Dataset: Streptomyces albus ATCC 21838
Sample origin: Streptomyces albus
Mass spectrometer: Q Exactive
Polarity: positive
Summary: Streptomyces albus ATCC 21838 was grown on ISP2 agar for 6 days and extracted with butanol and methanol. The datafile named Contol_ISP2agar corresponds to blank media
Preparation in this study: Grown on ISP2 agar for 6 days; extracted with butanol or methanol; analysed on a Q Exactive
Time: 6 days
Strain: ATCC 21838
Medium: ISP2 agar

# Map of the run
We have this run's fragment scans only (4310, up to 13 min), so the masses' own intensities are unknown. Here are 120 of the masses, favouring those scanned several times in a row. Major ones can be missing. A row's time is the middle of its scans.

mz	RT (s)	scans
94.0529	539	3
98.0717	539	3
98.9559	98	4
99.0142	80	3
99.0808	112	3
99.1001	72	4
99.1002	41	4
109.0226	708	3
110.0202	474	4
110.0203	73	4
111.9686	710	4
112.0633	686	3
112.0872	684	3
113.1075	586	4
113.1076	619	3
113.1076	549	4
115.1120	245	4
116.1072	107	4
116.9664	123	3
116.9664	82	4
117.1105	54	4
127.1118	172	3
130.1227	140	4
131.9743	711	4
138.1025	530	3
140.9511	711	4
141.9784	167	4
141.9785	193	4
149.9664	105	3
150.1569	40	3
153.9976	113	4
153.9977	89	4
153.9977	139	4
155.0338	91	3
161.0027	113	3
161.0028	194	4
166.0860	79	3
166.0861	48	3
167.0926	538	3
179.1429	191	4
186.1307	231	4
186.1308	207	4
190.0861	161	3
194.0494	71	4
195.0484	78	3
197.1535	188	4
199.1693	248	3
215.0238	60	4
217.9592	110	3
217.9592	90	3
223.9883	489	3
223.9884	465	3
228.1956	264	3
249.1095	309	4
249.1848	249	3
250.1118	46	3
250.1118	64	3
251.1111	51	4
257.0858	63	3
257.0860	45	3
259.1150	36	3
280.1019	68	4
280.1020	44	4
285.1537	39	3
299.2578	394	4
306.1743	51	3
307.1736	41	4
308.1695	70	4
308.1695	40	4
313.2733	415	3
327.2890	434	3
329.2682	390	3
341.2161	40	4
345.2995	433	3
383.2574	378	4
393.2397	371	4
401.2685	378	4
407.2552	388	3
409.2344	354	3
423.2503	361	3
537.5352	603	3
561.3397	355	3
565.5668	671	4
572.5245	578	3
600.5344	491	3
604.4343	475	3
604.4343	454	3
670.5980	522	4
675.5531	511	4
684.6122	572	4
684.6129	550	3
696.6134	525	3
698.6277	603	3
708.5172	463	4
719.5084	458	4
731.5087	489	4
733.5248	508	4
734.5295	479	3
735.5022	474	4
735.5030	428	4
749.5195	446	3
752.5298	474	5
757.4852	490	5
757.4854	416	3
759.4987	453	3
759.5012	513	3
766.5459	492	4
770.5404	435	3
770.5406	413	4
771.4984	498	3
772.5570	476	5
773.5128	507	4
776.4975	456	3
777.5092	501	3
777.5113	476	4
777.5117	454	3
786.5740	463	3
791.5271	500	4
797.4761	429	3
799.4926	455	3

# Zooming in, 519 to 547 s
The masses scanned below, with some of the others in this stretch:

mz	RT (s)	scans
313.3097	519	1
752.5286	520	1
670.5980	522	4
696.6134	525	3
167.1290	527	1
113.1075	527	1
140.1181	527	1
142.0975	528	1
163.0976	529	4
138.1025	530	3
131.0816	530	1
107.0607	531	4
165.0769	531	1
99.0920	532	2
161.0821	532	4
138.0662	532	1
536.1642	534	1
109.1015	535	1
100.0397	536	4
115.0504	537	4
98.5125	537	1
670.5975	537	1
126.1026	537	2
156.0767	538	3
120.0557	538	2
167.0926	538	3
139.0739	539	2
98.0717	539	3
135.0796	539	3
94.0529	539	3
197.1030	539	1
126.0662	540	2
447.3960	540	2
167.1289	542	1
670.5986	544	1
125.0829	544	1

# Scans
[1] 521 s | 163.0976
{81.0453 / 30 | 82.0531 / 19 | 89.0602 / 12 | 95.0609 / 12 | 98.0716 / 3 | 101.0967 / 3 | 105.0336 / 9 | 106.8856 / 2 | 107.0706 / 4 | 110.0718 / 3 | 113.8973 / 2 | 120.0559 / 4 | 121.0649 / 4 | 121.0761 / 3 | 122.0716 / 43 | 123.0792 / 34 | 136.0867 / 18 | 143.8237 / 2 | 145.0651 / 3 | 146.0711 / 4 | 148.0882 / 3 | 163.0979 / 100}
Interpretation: The ion is C8H11N4+.
Peaks: 163.0979 C8H11N4+ precursor; 146.0711 C8H8N3+ (loss of NH3); 136.0867 C7H10N3+ (loss of HCN); 123.0792 C6H9N3+•; 122.0716 C6H8N3+ (loss of C2H3N); 121.0761 C7H9N2+ (loss of CH2N2); 120.0559 C6H6N3+ (loss of C2H5N); 110.0718 C5H8N3+ (loss of C3H3N); 98.0716 C4H8N3+ (loss of C4H3N); 95.0609 C5H7N2+ (loss of C3H4N2); 81.0453 C4H5N2+ (loss of C4H6N2)

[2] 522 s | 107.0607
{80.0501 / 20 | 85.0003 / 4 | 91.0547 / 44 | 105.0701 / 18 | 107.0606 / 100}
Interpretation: Ion formula probably C6H7N2+. May be an in-source fragment.

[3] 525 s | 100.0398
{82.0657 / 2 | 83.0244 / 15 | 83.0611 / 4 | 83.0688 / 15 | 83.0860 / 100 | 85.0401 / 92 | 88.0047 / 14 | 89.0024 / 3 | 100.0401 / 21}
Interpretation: No annotation.

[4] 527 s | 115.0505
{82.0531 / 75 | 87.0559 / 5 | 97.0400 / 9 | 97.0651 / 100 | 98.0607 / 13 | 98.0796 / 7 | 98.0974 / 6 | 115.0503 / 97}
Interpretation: Ion formula probably C4H7N2O2+.

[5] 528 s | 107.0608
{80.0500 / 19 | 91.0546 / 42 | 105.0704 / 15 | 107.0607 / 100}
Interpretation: Ion formula probably C6H7N2+. May be an in-source fragment.

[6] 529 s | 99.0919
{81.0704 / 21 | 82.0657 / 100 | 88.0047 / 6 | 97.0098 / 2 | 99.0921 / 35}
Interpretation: Ion formula probably C5H11N2+.
Peaks: 99.0921 C5H11N2+ precursor; 82.0657 C5H8N+ (loss of NH3)

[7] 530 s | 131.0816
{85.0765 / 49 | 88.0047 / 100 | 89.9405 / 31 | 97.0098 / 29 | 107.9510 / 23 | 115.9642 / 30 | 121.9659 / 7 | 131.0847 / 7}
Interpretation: Ion formula probably C5H11N2O2+. Much of the strong signal is not assigned to this ion.

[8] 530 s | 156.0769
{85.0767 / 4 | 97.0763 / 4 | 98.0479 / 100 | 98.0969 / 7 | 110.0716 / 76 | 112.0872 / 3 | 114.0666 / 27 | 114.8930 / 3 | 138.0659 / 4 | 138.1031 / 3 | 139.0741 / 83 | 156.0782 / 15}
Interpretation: Ion C6H10N3O2+, likely [M+H]+ of C6H9N3O2; structure open.
Peaks: 156.0782 C6H10N3O2+ precursor; 139.0741 C6H9N3O+•; 138.0659 C6H8N3O+ (loss of H2O); 114.0666 C4H8N3O+ (loss of C2H2O); 110.0716 C5H8N3+ (loss of CH2O2); 97.0763 C5H9N2+ (loss of CHNO2)

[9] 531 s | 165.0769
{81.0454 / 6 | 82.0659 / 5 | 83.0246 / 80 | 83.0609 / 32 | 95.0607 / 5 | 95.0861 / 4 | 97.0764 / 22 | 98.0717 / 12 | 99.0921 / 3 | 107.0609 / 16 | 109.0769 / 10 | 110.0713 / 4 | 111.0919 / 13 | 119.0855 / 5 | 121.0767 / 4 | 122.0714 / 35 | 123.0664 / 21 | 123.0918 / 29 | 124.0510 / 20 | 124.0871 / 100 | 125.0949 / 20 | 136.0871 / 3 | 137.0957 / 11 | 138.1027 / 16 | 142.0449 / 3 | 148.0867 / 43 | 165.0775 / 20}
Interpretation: Ion formula probably C7H9N4O+.
Peaks: 165.0775 C7H9N4O+ precursor; 124.0510 C5H6N3O+ (loss of C2H3N); 123.0664 C5H7N4+ (loss of C2H2O); 122.0714 C6H8N3+ (loss of HNCO); 109.0769 C6H9N2+ (loss of CN2O); 107.0609 C6H7N2+ (loss of CH2N2O); 98.0717 C4H8N3+ (loss of C3HNO); 97.0764 C5H9N2+ (loss of C2N2O); 95.0607 C5H7N2+ (loss of C2H2N2O); 83.0609 C4H7N2+ (loss of C3H2N2O); 83.0246 C3H3N2O+ (loss of C4H6N2); 82.0659 C5H8N+ (loss of C2HN3O); 81.0454 C4H5N2+ (loss of C3H4N2O)

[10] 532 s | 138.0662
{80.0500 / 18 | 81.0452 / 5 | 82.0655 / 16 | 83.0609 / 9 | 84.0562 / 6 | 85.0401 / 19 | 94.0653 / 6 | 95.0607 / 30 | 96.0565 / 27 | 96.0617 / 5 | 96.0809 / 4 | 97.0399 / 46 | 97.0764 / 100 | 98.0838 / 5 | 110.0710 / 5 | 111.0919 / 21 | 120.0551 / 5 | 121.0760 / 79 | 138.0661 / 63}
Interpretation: Ion formula probably C6H8N3O+.

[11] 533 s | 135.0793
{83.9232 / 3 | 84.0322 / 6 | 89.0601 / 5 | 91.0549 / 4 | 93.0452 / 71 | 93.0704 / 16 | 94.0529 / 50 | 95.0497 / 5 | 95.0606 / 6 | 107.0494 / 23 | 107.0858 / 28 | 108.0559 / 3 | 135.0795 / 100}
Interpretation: Mass differences fit CO to 107.0858, C2H4 to 107.0494. Small ions: 107.0858 C8H11+, 107.0494 C7H7O+, 95.0606 C5H7N2+, 95.0497 C6H7O+, 93.0704 C7H9+, 93.0452 C5H5N2+, 91.0549 C7H7+.

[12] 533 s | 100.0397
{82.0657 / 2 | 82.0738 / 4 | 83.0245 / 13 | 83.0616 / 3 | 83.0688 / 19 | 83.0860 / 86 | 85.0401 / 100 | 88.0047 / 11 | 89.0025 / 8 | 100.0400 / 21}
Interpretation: Unknown.

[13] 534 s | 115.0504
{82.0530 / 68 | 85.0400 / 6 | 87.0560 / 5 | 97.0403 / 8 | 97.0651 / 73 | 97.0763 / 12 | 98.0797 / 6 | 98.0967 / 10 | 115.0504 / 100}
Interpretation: Ion C4H7N2O2+, likely [M+H]+ of C4H6N2O2; structure open.

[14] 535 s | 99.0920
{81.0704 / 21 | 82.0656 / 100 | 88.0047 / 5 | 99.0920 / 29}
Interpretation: Ion formula probably C5H11N2+.
Peaks: 99.0920 C5H11N2+ precursor; 82.0656 C5H8N+ (loss of NH3)

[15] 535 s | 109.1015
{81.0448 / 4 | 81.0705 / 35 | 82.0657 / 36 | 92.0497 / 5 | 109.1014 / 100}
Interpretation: Ion formula probably C8H13+. This scan alone may not settle the call.

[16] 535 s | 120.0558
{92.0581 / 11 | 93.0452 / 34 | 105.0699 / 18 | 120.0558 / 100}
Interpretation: Ion C6H6N3+, likely [M+H]+ of C6H5N3; structure open.
Peaks: 120.0558 C6H6N3+ precursor; 93.0452 C5H5N2+ (loss of HCN)
Possible structures for C6H5N3 [M+H]+ (probability): 1H-imidazo[4,5-b]pyridine, c1cnc2nc[nH]c2c1 (5%); 7H-pyrrolo[2,3-d]pyrimidine, c1ncc2cc[nH]c2n1 (4%); Pyrazolopyrimidine, c1cnc2ccnn2c1 (3%); not listed (88%)

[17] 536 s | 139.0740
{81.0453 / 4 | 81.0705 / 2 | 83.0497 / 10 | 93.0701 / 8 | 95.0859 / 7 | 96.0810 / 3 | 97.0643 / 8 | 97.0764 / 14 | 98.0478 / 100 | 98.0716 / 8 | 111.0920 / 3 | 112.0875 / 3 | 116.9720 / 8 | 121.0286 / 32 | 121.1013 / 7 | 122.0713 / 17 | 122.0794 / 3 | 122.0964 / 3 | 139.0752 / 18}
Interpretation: Small ions: 122.0713 C6H8N3+, 98.0716 C4H8N3+, 97.0764 C5H9N2+, 95.0859 C7H11+, 93.0701 C7H9+, 83.0497 C5H7O+.

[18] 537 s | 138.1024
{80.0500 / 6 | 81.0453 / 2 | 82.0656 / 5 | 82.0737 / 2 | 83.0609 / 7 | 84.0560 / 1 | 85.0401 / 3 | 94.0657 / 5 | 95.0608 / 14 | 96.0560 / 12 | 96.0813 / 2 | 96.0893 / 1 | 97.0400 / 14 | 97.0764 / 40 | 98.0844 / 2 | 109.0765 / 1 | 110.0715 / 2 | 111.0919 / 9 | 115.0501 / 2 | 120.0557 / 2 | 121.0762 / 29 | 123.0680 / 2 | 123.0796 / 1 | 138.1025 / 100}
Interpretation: The ion is C7H12N3+.
Peaks: 138.1025 C7H12N3+ precursor; 121.0762 C7H9N2+ (loss of NH3); 111.0919 C6H11N2+ (loss of HCN); 97.0764 C5H9N2+ (loss of C2H3N); 96.0813 C6H10N+ (loss of CH2N2); 96.0560 C4H6N3+ (loss of C3H6); 95.0608 C5H7N2+ (loss of C2H5N); 94.0657 C6H8N+ (loss of CH4N2); 83.0609 C4H7N2+ (loss of C3H5N); 82.0656 C5H8N+ (loss of C2H4N2); 81.0453 C4H5N2+ (loss of C3H7N); 80.0500 C5H6N+ (loss of C2H6N2)

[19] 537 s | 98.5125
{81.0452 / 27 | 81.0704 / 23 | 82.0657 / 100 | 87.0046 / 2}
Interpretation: Not annotated.

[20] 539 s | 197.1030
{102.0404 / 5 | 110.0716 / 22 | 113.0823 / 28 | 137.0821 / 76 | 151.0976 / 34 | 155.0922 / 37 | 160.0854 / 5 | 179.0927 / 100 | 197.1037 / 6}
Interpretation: Ion C8H13N4O2+, likely [M+H]+ of C8H12N4O2; structure open.
Peaks: 197.1037 C8H13N4O2+ precursor; 179.0927 C8H11N4O+ (loss of H2O); 155.0922 C6H11N4O+ (loss of C2H2O); 151.0976 C7H11N4+ (loss of CH2O2); 137.0821 C6H9N4+ (loss of C2H4O2); 113.0823 C4H9N4+ (loss of C4H4O2); 110.0716 C5H8N3+ (loss of C3H5NO2)

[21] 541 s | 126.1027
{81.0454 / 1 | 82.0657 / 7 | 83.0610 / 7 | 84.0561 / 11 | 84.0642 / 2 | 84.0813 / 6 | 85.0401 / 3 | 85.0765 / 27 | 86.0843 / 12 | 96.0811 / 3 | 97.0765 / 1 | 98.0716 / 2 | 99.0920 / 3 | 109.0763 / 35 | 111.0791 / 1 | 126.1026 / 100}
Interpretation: The ion is C6H12N3+.
Peaks: 126.1026 C6H12N3+ precursor; 109.0763 C6H9N2+ (loss of NH3); 99.0920 C5H11N2+ (loss of HCN); 98.0716 C4H8N3+ (loss of C2H4); 85.0765 C4H9N2+ (loss of C2H3N); 84.0813 C5H10N+ (loss of CH2N2); 84.0561 C3H6N3+ (loss of C3H6); 83.0610 C4H7N2+ (loss of C2H5N); 82.0657 C5H8N+ (loss of CH4N2)

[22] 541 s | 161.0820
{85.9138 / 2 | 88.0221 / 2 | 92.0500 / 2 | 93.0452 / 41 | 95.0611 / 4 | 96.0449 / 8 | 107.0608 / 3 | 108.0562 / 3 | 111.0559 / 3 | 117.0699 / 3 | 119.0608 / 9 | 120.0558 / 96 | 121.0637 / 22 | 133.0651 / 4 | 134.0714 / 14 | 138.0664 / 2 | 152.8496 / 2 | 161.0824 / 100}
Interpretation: The ion is C8H9N4+.
Peaks: 161.0824 C8H9N4+ precursor; 134.0714 C7H8N3+ (loss of HCN); 121.0637 C6H7N3+•; 120.0558 C6H6N3+ (loss of C2H3N); 119.0608 C7H7N2+ (loss of CH2N2); 93.0452 C5H5N2+ (loss of C3H4N2)

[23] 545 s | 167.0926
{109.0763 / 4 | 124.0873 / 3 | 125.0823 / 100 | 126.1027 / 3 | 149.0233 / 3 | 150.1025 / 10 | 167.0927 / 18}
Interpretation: Ion C7H11N4O+, likely [M+H]+ of C7H10N4O; structure open.
Peaks: 167.0927 C7H11N4O+ precursor; 125.0823 C5H9N4+ (loss of C2H2O); 109.0763 C6H9N2+ (loss of CH2N2O)
Possible structures for C7H10N4O [M+H]+ (probability): CC(=O)Nc1nc(C)nc(C)n1 (in silico) (6%); CC(=O)Nc1nnc(C)c(C)n1 (in silico) (5%); N-[6-(methylamino)pyrimidin-4-yl]acetamide, CNc1cc(NC(C)=O)ncn1 (4%); not listed (85%)

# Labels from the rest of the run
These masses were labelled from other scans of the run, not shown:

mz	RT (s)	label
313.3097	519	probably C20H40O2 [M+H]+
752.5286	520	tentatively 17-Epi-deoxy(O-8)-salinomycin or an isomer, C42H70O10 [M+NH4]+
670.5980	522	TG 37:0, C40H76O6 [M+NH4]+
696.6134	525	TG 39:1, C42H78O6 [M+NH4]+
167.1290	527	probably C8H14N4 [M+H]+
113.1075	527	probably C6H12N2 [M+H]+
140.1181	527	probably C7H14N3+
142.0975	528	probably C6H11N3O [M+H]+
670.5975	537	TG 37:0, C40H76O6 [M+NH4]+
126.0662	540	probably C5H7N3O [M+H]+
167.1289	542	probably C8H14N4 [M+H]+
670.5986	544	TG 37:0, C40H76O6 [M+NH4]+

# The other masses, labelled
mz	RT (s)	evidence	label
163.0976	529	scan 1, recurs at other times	C8H11N4+ (perhaps background, or a peak's tail)
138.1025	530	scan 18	C7H12N3+
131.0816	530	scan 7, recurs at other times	tentatively C5H11N2O2+ (the spectrum may be mixed) (perhaps background, or a peak's tail)
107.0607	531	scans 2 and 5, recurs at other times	tentatively C6H7N2+ (perhaps background, or a peak's tail)
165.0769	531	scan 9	tentatively C7H9N4O+
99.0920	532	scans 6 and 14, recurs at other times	tentatively C5H11N2+ (perhaps background, or a peak's tail)
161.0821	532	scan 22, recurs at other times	C8H9N4+ (perhaps background, or a peak's tail)
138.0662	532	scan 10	tentatively C6H8N3O+
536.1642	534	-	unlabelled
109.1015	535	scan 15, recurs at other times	tentatively C8H13+ (perhaps background, or a peak's tail)
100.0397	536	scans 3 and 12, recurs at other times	unlabelled (perhaps background, or a peak's tail)
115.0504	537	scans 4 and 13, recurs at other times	probably C4H6N2O2 [M+H]+ (perhaps background, or a peak's tail)
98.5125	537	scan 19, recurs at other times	unlabelled (perhaps background, or a peak's tail)
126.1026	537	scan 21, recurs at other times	C6H12N3+ (perhaps background, or a peak's tail)
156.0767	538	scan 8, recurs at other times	probably C6H9N3O2 [M+H]+ (perhaps background, or a peak's tail)
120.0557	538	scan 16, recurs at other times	probably C6H5N3 [M+H]+ (perhaps background, or a peak's tail)
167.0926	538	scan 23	probably C7H10N4O [M+H]+
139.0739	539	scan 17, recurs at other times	unlabelled (perhaps background, or a peak's tail)
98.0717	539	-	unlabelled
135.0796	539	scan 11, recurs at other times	unlabelled (perhaps background, or a peak's tail)
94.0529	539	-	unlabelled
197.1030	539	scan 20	probably C8H12N4O2 [M+H]+
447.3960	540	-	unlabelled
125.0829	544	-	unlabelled